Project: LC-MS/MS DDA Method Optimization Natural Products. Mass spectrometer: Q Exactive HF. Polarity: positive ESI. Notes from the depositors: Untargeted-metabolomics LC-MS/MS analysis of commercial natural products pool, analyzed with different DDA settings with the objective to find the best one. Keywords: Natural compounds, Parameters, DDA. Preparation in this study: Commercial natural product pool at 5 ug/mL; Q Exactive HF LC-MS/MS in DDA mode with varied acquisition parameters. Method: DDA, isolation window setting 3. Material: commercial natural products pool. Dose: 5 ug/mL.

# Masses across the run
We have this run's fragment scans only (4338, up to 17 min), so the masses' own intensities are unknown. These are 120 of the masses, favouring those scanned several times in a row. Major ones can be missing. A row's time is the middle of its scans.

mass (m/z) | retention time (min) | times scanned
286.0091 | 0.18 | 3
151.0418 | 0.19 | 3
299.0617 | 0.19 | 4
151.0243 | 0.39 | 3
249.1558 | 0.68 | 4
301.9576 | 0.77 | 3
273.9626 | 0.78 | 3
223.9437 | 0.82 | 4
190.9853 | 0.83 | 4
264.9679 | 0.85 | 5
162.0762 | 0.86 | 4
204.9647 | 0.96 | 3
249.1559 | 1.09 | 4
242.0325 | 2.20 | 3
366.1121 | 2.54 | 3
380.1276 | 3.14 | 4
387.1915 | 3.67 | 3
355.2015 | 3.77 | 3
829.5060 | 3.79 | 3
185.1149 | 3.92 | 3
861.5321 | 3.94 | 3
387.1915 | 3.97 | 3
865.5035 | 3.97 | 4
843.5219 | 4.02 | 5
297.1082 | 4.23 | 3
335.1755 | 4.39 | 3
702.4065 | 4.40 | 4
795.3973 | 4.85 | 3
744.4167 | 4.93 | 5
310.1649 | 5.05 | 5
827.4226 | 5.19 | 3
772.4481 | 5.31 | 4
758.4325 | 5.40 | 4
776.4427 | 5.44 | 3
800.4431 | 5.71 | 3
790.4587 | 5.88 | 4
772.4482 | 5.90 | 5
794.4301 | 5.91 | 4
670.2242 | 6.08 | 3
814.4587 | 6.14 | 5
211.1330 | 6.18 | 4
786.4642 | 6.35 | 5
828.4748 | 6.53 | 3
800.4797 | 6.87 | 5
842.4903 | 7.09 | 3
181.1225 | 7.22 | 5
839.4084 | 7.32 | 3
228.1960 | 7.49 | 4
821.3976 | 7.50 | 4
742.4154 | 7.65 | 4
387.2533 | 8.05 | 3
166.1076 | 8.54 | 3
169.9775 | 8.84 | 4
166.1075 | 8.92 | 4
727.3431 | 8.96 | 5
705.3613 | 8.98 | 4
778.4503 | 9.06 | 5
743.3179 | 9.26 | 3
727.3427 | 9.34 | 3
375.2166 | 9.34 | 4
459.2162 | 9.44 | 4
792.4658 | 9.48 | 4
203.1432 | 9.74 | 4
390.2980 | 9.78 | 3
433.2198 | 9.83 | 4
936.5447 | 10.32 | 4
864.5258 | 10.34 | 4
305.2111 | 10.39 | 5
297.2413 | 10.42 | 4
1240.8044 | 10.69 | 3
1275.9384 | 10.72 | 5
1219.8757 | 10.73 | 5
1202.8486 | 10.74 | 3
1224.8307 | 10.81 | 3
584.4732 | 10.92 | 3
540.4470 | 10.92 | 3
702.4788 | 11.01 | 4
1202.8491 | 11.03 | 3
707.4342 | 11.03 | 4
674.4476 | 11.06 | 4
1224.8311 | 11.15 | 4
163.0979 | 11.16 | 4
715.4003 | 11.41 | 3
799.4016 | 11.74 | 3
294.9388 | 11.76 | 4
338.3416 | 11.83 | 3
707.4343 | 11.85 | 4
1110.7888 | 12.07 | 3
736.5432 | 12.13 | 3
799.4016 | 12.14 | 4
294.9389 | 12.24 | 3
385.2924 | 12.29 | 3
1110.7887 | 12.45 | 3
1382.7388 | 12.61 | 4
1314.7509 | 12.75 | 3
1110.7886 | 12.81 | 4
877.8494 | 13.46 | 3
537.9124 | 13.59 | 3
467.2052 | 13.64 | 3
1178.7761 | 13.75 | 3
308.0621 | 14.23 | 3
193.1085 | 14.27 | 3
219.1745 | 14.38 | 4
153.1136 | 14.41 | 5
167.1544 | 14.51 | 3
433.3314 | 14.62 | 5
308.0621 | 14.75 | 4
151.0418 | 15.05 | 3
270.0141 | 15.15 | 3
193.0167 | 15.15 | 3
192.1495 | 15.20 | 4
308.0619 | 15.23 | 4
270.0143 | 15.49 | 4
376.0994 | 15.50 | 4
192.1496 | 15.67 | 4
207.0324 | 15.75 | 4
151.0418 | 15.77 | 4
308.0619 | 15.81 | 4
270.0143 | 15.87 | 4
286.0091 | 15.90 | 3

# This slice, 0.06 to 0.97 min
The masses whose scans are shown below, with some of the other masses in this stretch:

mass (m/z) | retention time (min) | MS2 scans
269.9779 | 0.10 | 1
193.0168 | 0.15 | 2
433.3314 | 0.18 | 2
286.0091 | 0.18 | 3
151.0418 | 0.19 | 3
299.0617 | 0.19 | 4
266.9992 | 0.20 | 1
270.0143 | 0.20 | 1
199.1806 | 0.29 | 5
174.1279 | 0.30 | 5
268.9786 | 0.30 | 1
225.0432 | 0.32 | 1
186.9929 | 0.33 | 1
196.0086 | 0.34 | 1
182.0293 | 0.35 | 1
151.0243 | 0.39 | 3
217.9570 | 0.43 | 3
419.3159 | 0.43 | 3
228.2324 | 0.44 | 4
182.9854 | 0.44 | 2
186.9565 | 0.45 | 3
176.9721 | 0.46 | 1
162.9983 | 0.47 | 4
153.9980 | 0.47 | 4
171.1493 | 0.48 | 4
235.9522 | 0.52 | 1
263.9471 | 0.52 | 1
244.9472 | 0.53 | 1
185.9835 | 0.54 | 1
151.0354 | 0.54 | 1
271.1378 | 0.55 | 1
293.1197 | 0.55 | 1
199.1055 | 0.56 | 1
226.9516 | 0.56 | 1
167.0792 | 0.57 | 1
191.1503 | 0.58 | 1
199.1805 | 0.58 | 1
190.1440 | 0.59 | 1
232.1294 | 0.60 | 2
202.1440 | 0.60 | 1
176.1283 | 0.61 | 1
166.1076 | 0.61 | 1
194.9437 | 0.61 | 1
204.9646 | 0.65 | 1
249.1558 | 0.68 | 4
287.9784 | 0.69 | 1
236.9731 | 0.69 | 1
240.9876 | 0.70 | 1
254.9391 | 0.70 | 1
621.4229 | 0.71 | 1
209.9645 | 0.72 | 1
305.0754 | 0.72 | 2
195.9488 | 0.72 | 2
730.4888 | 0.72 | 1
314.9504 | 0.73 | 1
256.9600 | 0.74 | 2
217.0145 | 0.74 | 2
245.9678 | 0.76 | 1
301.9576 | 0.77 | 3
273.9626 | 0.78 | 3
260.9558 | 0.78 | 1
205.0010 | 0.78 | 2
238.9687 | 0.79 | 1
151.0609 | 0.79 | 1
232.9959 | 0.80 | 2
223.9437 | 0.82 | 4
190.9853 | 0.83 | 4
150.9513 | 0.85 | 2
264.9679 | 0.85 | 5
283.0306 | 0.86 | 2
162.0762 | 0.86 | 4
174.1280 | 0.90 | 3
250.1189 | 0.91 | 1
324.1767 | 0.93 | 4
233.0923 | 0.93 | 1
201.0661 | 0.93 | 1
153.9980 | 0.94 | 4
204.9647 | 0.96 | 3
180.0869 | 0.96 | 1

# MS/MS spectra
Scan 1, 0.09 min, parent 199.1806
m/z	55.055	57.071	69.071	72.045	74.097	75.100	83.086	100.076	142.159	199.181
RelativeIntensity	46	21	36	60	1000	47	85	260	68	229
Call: Ion C11H23N2O+, likely [M+H]+ of C11H22N2O; structure open.
Annotated peaks:
  199.181 = C11H23N2O+ precursor
  142.159 = C9H20N+ (loss of C2H3NO)
  100.076 = C5H10NO+ (loss of C6H13N)
  83.086 = C6H11+ (loss of C5H12N2O)
  74.097 = C4H12N+ (loss of C7H11NO)
  72.045 = C3H6NO+ (loss of C8H17N)
  55.055 = C4H7+ (loss of C7H16N2O)
Ranked candidates for C11H22N2O [M+H]+:
  3-cyclohexyl-1,1-diethylurea, CCN(CC)C(=O)NC1CCCCC1: 20%
  something else: 80%

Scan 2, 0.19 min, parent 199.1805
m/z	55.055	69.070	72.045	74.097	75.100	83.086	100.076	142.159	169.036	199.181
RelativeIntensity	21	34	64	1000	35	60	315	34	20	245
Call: Ion C11H23N2O+, likely [M+H]+ of C11H22N2O; structure open.
Annotated peaks:
  199.181 = C11H23N2O+ precursor
  100.076 = C5H10NO+ (loss of C6H13N)
  83.086 = C6H11+ (loss of C5H12N2O)
  74.097 = C4H12N+ (loss of C7H11NO)
  72.045 = C3H6NO+ (loss of C8H17N)
Ranked candidates for C11H22N2O [M+H]+:
  3-cyclohexyl-1,1-diethylurea, CCN(CC)C(=O)NC1CCCCC1: 20%
  something else: 80%

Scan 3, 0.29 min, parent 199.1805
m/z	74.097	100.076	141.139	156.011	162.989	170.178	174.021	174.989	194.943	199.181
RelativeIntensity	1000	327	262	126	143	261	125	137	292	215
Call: Best ion formula, uncertain: C11H23N2O+.
Annotated peaks:
  199.181 = C11H23N2O+ precursor
  141.139 = C8H17N2+ (loss of C3H6O)
  100.076 = C5H10NO+ (loss of C6H13N)
  74.097 = C4H12N+ (loss of C7H11NO)
Ranked candidates for C11H22N2O [M+H]+:
  3-cyclohexyl-1,1-diethylurea, CCN(CC)C(=O)NC1CCCCC1: 36%
  something else: 64%

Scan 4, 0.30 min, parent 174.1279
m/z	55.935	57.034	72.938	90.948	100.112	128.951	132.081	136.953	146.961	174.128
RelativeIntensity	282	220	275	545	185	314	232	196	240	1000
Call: The ion is C12H16N+. This scan alone may not settle the call. Much of the strong signal is not assigned to this ion.

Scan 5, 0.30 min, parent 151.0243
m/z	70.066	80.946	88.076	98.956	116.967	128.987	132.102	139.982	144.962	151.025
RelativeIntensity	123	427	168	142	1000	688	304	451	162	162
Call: Unknown.

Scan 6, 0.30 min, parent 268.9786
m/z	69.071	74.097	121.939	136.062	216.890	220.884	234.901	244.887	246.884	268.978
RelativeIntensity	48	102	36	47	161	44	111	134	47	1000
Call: Likely inorganic or metal-containing ion.

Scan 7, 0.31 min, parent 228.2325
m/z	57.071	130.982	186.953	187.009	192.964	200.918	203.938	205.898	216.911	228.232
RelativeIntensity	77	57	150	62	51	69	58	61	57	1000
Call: Best ion formula, uncertain: C14H30NO+. This scan alone may not settle the call.

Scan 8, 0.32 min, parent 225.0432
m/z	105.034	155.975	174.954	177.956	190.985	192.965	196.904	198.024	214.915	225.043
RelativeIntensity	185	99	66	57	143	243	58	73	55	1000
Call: Likely inorganic or metal-containing ion.

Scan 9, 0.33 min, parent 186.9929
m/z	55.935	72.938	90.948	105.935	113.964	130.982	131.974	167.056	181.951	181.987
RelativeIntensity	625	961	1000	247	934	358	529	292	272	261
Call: Likely inorganic or metal-containing ion.

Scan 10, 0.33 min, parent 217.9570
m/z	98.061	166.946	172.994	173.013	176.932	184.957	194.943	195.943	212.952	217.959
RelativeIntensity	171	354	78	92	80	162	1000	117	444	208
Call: Likely inorganic or metal-containing ion.

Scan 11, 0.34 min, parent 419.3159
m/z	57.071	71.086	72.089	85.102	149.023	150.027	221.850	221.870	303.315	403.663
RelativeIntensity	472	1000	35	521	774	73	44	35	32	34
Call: Ion C26H43O4+, likely [M+H]+ of C26H42O4; structure open.
Annotated peaks:
  149.023 = C8H5O3+
  85.102 = C6H13+
  71.086 = C5H11+
  57.071 = C4H9+

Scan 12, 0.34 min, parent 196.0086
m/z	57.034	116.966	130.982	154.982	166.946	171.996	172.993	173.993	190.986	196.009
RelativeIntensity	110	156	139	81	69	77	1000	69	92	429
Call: Likely inorganic or metal-containing ion.

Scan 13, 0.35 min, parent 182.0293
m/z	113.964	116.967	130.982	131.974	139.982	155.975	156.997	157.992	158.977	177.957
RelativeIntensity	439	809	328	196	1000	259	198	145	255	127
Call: Likely inorganic or metal-containing ion.

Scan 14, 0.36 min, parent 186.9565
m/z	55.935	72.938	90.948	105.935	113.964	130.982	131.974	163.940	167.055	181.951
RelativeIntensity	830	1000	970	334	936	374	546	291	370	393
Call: Likely inorganic or metal-containing ion.

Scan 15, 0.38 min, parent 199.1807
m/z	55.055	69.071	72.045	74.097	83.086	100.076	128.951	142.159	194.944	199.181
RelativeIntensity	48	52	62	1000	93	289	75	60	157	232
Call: Ion C11H23N2O+, likely [M+H]+ of C11H22N2O; structure open. Class: Organic carbonic acids and derivatives.
Annotated peaks:
  199.181 = C11H23N2O+ precursor
  142.159 = C9H20N+ (loss of C2H3NO)
  100.076 = C5H10NO+ (loss of C6H13N)
  83.086 = C6H11+ (loss of C5H12N2O)
  74.097 = C4H12N+ (loss of C7H11NO)
  72.045 = C3H6NO+ (loss of C8H17N)
  69.071 = C5H9+ (loss of C6H14N2O)
  55.055 = C4H7+ (loss of C7H16N2O)
Ranked candidates for C11H22N2O [M+H]+:
  3-cyclohexyl-1,1-diethylurea, CCN(CC)C(=O)NC1CCCCC1: 45%
  something else: 55%

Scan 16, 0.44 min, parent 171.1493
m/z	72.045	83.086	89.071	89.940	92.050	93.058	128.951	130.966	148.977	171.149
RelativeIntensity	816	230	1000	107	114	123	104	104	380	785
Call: Ion C9H19N2O+, likely [M+H]+ of C9H18N2O; structure open.
Annotated peaks:
  171.149 = C9H19N2O+ precursor
  93.058 = C6H7N+•
  92.050 = C6H6N+
  89.071 = C3H9N2O+ (loss of C6H10)
  83.086 = C6H11+ (loss of C3H8N2O)
  72.045 = C3H6NO+ (loss of C6H13N)
Ranked candidates for C9H18N2O [M+H]+:
  3-Cyclohexyl-1,1-dimethylurea, CN(C)C(=O)NC1CCCCC1: 28%
  something else: 72%

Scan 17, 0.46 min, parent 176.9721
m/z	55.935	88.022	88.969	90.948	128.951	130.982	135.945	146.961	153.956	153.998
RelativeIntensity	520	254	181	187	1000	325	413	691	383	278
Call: Likely inorganic or metal-containing ion.

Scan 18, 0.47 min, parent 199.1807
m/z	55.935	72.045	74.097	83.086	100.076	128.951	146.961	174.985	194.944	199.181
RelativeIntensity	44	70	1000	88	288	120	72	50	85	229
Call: Ion C11H23N2O+, likely [M+H]+ of C11H22N2O; structure open. Class: Organic carbonic acids and derivatives.
Annotated peaks:
  199.181 = C11H23N2O+ precursor
  100.076 = C5H10NO+ (loss of C6H13N)
  83.086 = C6H11+ (loss of C5H12N2O)
  74.097 = C4H12N+ (loss of C7H11NO)
  72.045 = C3H6NO+ (loss of C8H17N)
Ranked candidates for C11H22N2O [M+H]+:
  3-cyclohexyl-1,1-diethylurea, CCN(CC)C(=O)NC1CCCCC1: 45%
  something else: 55%

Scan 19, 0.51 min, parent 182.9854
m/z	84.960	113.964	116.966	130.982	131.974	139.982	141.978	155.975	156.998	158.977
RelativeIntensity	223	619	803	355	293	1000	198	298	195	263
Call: Likely inorganic or metal-containing ion.

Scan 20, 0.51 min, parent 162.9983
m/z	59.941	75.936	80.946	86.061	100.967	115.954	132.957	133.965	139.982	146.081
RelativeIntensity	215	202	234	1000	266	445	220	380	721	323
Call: Likely inorganic or metal-containing ion.

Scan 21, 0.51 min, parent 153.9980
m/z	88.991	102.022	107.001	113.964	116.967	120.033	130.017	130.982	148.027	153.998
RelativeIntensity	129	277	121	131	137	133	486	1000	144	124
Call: Likely inorganic or metal-containing ion. This scan alone may not settle the call.

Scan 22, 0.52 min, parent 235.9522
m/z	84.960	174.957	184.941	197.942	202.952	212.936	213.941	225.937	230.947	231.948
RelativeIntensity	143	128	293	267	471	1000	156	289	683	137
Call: Likely inorganic or metal-containing ion.

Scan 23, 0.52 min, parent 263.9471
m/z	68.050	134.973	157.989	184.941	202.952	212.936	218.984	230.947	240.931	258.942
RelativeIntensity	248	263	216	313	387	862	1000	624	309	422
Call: Likely inorganic or metal-containing ion. This scan alone may not settle the call.

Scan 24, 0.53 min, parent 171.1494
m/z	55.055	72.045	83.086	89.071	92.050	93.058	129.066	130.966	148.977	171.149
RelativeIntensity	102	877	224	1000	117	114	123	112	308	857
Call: Ion C9H19N2O+, likely [M+H]+ of C9H18N2O; structure open.
Annotated peaks:
  171.149 = C9H19N2O+ precursor
  93.058 = C6H7N+•
  92.050 = C6H6N+
  89.071 = C3H9N2O+ (loss of C6H10)
  83.086 = C6H11+ (loss of C3H8N2O)
  72.045 = C3H6NO+ (loss of C6H13N)
  55.055 = C4H7+ (loss of C5H12N2O)
Ranked candidates for C9H18N2O [M+H]+:
  3-Cyclohexyl-1,1-dimethylurea, CN(C)C(=O)NC1CCCCC1: 28%
  something else: 72%

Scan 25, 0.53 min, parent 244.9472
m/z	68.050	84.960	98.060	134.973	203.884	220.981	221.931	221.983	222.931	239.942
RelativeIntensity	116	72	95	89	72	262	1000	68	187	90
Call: Likely inorganic or metal-containing ion.

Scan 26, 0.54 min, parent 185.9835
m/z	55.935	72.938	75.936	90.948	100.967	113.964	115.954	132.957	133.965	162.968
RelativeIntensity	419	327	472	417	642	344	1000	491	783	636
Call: Likely inorganic or metal-containing ion.

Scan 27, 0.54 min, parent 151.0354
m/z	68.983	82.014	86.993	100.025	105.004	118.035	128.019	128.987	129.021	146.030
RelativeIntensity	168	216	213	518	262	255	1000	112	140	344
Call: Likely magnesium adduct ion: MgC5H7N2O2+.

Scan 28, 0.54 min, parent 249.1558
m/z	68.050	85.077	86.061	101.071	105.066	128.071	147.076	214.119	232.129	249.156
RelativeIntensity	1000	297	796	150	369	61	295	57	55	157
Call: Level 2: Negamycin | C9H20N4O4 | [M+H]+ | C(N)(CC(=O)NN(C)CC(=O)O)CC(O)CN.
Annotated peaks:
  249.156 = C9H21N4O4+ precursor
  232.129 = C9H18N3O4+ (loss of NH3)
  214.119 = C9H16N3O3+ (loss of H2O + NH3)
  147.076 = C5H11N2O3+ (piece *CC(=O)NN(C)CC(=O)O)
  128.071 = C6H10NO2+ (loss of C3H11N3O2)
  105.066 = C3H9N2O2+ (loss of C6H12N2O2)
  101.071 = C4H9N2O+ (loss of C5H12N2O3)
  86.061 = C4H8NO+ (loss of C5H13N3O3)
  85.077 = C4H9N2+ (loss of C5H12N2O4)
  68.050 = C4H6N+ (loss of C5H15N3O4)

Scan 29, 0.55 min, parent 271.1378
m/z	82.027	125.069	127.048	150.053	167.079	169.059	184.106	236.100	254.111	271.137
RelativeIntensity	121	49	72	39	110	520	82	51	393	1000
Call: [M+Na]+ of C9H20N4O4, probably Negamycin, CN(CC(=O)O)NC(=O)CC(N)CC(O)CN. Class: Carboxylic acids and derivatives.
Annotated peaks:
  271.137 = C9H20N4NaO4+ precursor
  254.111 = C9H17N3NaO4+ (loss of NH3)
  184.106 = C6H15N3NaO2+ (loss of C3H5NO2)
  169.059 = C5H10N2NaO3+ (loss of C4H10N2O)
  167.079 = C6H12N2NaO2+ (loss of C3H8N2O2)
  150.053 = C6H9NNaO2+ (loss of C3H11N3O2)
  127.048 = C3H8N2NaO2+ (loss of C6H12N2O2)
  125.069 = C4H10N2NaO+ (loss of C5H10N2O3)
  82.027 = C2H5NNaO+ (loss of C7H15N3O3)
Ranked candidates for C9H20N4O4 [M+Na]+:
  Negamycin, CN(CC(=O)O)NC(=O)CC(N)CC(O)CN: 75%
  something else: 25%

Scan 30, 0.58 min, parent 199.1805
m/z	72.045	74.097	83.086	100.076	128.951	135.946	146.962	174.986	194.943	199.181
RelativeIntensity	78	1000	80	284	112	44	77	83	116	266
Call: Ion C11H23N2O+, likely [M+H]+ of C11H22N2O; structure open.
Annotated peaks:
  199.181 = C11H23N2O+ precursor
  100.076 = C5H10NO+ (loss of C6H13N)
  83.086 = C6H11+ (loss of C5H12N2O)
  74.097 = C4H12N+ (loss of C7H11NO)
  72.045 = C3H6NO+ (loss of C8H17N)
Ranked candidates for C11H22N2O [M+H]+:
  3-cyclohexyl-1,1-diethylurea, CCN(CC)C(=O)NC1CCCCC1: 45%
  something else: 55%

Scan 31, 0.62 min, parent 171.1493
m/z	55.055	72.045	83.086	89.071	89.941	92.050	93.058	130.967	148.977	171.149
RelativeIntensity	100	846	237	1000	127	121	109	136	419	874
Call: Ion C9H19N2O+, likely [M+H]+ of C9H18N2O; structure open.
Annotated peaks:
  171.149 = C9H19N2O+ precursor
  93.058 = C6H7N+•
  92.050 = C6H6N+
  89.071 = C3H9N2O+ (loss of C6H10)
  83.086 = C6H11+ (loss of C3H8N2O)
  72.045 = C3H6NO+ (loss of C6H13N)
  55.055 = C4H7+ (loss of C5H12N2O)
Ranked candidates for C9H18N2O [M+H]+:
  3-Cyclohexyl-1,1-dimethylurea, CN(C)C(=O)NC1CCCCC1: 28%
  something else: 72%

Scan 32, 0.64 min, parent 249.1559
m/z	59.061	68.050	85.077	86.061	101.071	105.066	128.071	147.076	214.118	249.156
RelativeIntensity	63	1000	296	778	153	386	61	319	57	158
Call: Neutral formula C9H20N4O4 ([M+H]+); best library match Negamycin, SMILES N(C(=O)CC(N)CC(O)CN)N(C)CC(=O)O.
Annotated peaks:
  249.156 = C9H21N4O4+ precursor
  214.118 = C9H16N3O3+ (loss of H2O + NH3)
  147.076 = C5H11N2O3+ (piece *CC(=O)NN(C)CC(=O)O)
  128.071 = C6H10NO2+ (loss of C3H11N3O2)
  105.066 = C3H9N2O2+ (loss of C6H12N2O2)
  101.071 = C4H9N2O+ (loss of C5H12N2O3)
  86.061 = C4H8NO+ (loss of C5H13N3O3)
  85.077 = C4H9N2+ (loss of C5H12N2O4)
  68.050 = C4H6N+ (loss of C5H15N3O4)
  59.061 = C2H7N2+ (loss of C7H14N2O4)

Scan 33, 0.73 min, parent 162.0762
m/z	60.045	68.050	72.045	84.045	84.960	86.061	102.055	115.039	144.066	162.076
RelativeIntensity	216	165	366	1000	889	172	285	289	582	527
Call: The ion is C6H12NO4+.
Annotated peaks:
  162.076 = C6H12NO4+ precursor
  144.066 = C6H10NO3+ (loss of H2O)
  115.039 = C5H7O3+ (loss of CH5NO)
  102.055 = C4H8NO2+ (loss of C2H4O2)
  86.061 = C4H8NO+ (loss of C2H4O3)
  84.045 = C4H6NO+ (loss of C2H6O3)
  72.045 = C3H6NO+ (loss of C3H6O3)
  68.050 = C4H6N+ (loss of C2H6O4)
  60.045 = C2H6NO+ (loss of C4H6O3)

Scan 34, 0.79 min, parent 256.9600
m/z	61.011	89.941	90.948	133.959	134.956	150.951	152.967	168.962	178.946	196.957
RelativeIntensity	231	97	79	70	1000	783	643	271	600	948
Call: Likely inorganic or metal-containing ion.

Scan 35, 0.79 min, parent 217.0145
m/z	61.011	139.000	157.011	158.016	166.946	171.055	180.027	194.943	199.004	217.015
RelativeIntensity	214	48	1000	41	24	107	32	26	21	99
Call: Best ion formula, uncertain: C6H10NaO5S+. This spectrum alone may not be enough to confirm it.
Annotated peaks:
  217.015 = C6H10NaO5S+ precursor
  157.011 = C4H6NaO5+ (loss of C2H4S)
  139.000 = C4H4NaO4+ (loss of C2H6OS)
  61.011 = C2H5S+ (loss of C4H5NaO5)

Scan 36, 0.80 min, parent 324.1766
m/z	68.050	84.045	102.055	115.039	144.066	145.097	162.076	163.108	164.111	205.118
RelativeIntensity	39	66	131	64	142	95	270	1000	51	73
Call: Ion C12H26N3O7+, likely [M+H]+ of C12H25N3O7; structure open.
Annotated peaks:
  205.118 = C8H17N2O4+ (loss of C4H9NO3)
  163.108 = C6H15N2O3+ (loss of C6H11NO4)
  162.076 = C6H12NO4+ (loss of C6H14N2O3)
  145.097 = C6H13N2O2+ (loss of C6H13NO5)
  144.066 = C6H10NO3+ (loss of C6H16N2O4)
  115.039 = C5H7O3+
  102.055 = C4H8NO2+
  84.045 = C4H6NO+
Ranked candidates for C12H25N3O7 [M+H]+:
  4-O-(6-Amino-6-deoxy-glucopyranosyl)-2-deoxy-streptamine, NCC1OC(OC2C(N)CC(N)C(O)C2O)C(O)C(O)C1O: 27%
  Paromamine, NC1CC(N)C(OC2OC(CO)C(O)C(O)C2N)C(O)C1O: 21%
  Tobramycin, fragment AB or degraded, NC1CC(N)C(OC2OC(CO)C(O)C(N)C2O)C(O)C1O: 10%
  something else: 42%

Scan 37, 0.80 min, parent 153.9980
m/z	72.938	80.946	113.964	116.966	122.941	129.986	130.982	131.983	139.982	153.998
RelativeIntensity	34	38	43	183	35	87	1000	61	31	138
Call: Likely inorganic or metal-containing ion.

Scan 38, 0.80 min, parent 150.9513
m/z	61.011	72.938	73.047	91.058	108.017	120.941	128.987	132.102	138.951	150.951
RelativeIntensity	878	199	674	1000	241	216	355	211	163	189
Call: Losses from the precursor: CH2O to 120.941.

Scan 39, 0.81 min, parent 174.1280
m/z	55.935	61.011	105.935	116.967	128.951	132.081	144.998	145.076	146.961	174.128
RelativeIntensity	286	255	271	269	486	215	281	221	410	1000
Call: Best ion formula, uncertain: C12H16N+. Much of the strong signal is not assigned to this ion.

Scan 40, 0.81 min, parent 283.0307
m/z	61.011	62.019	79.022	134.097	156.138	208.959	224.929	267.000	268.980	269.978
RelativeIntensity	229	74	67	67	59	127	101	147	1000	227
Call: Likely inorganic or metal-containing ion. This scan alone may not settle the call.

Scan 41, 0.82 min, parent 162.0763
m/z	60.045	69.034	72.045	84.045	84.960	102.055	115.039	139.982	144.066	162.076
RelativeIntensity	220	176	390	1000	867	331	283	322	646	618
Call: The ion is C6H12NO4+.
Annotated peaks:
  162.076 = C6H12NO4+ precursor
  144.066 = C6H10NO3+ (loss of H2O)
  115.039 = C5H7O3+ (loss of CH5NO)
  102.055 = C4H8NO2+ (loss of C2H4O2)
  84.045 = C4H6NO+ (loss of C2H6O3)
  72.045 = C3H6NO+ (loss of C3H6O3)
  69.034 = C4H5O+ (loss of C2H7NO3)
  60.045 = C2H6NO+ (loss of C4H6O3)
Ranked candidates for C6H13NO5 [M+H-H2O]+:
  3-amino-3-deoxy-glucopyranose, NC1C(O)C(O)OC(CO)C1O: 8%
  Kanosamine, NC(C(O)C=O)C(O)C(O)CO: 5%
  Glucosamine, NC1C(O)OC(CO)C(O)C1O: 5%
  2-amino-3,4,5,6-tetrahydroxyhexanal, NC(C=O)C(O)C(O)C(O)CO: 3%
  something else: 79%

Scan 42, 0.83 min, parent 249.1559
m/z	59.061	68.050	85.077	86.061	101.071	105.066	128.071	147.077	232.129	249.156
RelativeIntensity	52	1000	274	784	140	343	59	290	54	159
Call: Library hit: Negamycin; C9H20N4O4; [M+H]+; OC(=O)CN(C)NC(=O)CC(N)CC(O)CN.
Annotated peaks:
  249.156 = C9H21N4O4+ precursor
  232.129 = C9H18N3O4+ (loss of NH3)
  147.077 = C5H11N2O3+ (piece *CC(=O)NN(C)CC(=O)O)
  128.071 = C6H10NO2+ (loss of C3H11N3O2)
  105.066 = C3H9N2O2+ (loss of C6H12N2O2)
  101.071 = C4H9N2O+ (loss of C5H12N2O3)
  86.061 = C4H8NO+ (loss of C5H13N3O3)
  85.077 = C4H9N2+ (loss of C5H12N2O4)
  68.050 = C4H6N+ (loss of C5H15N3O4)
  59.061 = C2H7N2+ (loss of C7H14N2O4)

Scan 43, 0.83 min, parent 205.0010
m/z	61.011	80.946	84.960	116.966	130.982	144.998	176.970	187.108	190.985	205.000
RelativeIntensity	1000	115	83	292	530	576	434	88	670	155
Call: Likely inorganic or metal-containing ion.

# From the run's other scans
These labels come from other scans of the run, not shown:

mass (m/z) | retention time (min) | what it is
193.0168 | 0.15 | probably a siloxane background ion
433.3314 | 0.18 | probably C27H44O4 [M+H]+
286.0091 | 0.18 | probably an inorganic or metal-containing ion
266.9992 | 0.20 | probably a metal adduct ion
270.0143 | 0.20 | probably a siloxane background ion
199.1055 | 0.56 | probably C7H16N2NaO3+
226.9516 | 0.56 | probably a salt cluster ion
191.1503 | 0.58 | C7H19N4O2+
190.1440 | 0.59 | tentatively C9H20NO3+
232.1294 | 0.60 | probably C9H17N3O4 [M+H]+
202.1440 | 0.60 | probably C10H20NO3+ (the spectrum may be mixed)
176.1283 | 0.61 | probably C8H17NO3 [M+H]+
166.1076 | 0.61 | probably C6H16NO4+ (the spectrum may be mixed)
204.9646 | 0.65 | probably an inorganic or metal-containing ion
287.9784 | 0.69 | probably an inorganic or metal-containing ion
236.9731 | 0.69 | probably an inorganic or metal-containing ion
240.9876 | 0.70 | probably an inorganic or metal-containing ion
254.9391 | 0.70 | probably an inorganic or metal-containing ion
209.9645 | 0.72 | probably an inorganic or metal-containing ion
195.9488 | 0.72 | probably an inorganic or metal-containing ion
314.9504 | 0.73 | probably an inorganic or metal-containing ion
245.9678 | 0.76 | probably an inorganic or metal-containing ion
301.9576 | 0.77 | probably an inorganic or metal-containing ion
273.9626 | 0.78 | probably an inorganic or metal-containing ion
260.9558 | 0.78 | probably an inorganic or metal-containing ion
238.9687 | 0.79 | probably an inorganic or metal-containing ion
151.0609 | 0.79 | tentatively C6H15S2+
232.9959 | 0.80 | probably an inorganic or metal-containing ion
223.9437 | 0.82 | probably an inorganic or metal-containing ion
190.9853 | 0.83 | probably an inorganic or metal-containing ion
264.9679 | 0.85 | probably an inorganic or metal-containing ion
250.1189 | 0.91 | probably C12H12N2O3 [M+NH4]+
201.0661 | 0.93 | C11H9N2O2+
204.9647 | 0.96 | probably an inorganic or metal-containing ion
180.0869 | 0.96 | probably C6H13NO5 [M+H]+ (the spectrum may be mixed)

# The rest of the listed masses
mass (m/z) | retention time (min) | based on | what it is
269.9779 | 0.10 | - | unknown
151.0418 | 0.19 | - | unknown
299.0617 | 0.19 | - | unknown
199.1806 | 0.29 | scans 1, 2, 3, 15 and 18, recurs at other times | probably C11H22N2O [M+H]+ (perhaps background, or a peak's tail)
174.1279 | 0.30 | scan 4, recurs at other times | probably C12H16N+ (the spectrum may be mixed) (perhaps background, or a peak's tail)
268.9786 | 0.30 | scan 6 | probably an inorganic or metal-containing ion
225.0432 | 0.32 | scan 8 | probably an inorganic or metal-containing ion
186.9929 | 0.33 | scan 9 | probably an inorganic or metal-containing ion
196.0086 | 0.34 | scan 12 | probably an inorganic or metal-containing ion
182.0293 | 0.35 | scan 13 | probably an inorganic or metal-containing ion
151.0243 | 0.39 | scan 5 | unknown
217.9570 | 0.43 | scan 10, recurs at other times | probably an inorganic or metal-containing ion (perhaps background, or a peak's tail)
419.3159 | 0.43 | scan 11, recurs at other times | probably C26H42O4 [M+H]+ (perhaps background, or a peak's tail)
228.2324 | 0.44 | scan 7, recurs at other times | tentatively C14H30NO+ (perhaps background, or a peak's tail)
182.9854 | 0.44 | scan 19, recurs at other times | probably an inorganic or metal-containing ion (perhaps background, or a peak's tail)
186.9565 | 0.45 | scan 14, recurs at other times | probably an inorganic or metal-containing ion (perhaps background, or a peak's tail)
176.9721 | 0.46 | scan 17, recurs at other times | probably an inorganic or metal-containing ion (perhaps background, or a peak's tail)
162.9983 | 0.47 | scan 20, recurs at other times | probably an inorganic or metal-containing ion (perhaps background, or a peak's tail)
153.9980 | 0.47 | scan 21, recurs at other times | probably an inorganic or metal-containing ion (perhaps background, or a peak's tail)
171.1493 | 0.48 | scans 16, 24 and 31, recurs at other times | probably C9H18N2O [M+H]+ (perhaps background, or a peak's tail)
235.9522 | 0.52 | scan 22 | probably an inorganic or metal-containing ion
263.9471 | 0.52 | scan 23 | probably an inorganic or metal-containing ion
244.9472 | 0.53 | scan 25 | probably an inorganic or metal-containing ion
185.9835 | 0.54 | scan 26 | probably an inorganic or metal-containing ion
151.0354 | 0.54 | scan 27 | probably a magnesium adduct ion
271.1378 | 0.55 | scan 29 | likely Negamycin, C9H20N4O4 [M+Na]+
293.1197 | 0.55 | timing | probably [M+2Na-H]+ of the molecule that gives 271.1378 (likely Negamycin)
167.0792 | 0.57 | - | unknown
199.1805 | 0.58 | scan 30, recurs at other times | probably C11H22N2O [M+H]+ (perhaps background, or a peak's tail)
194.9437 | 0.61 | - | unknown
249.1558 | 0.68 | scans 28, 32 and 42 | putatively Negamycin, C9H20N4O4 [M+H]+
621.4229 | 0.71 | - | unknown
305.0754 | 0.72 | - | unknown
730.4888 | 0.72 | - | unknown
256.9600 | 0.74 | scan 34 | probably an inorganic or metal-containing ion
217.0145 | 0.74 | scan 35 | tentatively C6H10NaO5S+
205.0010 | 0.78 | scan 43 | probably an inorganic or metal-containing ion
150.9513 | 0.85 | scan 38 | unknown
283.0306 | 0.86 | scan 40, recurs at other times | probably an inorganic or metal-containing ion (perhaps background, or a peak's tail)
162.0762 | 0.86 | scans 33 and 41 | C6H12NO4+
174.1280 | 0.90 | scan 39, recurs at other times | tentatively C12H16N+ (the spectrum may be mixed) (perhaps background, or a peak's tail)
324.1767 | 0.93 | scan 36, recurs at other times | probably C12H25N3O7 [M+H]+ (perhaps background, or a peak's tail)
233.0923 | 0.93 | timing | probably [M+H]+ of the molecule that gives 250.1189 (C12H12N2O3)
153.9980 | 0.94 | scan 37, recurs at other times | probably an inorganic or metal-containing ion (perhaps background, or a peak's tail)

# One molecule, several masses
- At 0.55 min, 2 masses probably come from one molecule, likely Negamycin (C9H20N4O4): 271.1378 [M+Na]+ and 293.1197 [M+2Na-H]+.
- At 0.91 min, 2 masses probably come from one molecule, C12H12N2O3: 250.1189 [M+NH4]+ and 233.0923 [M+H]+.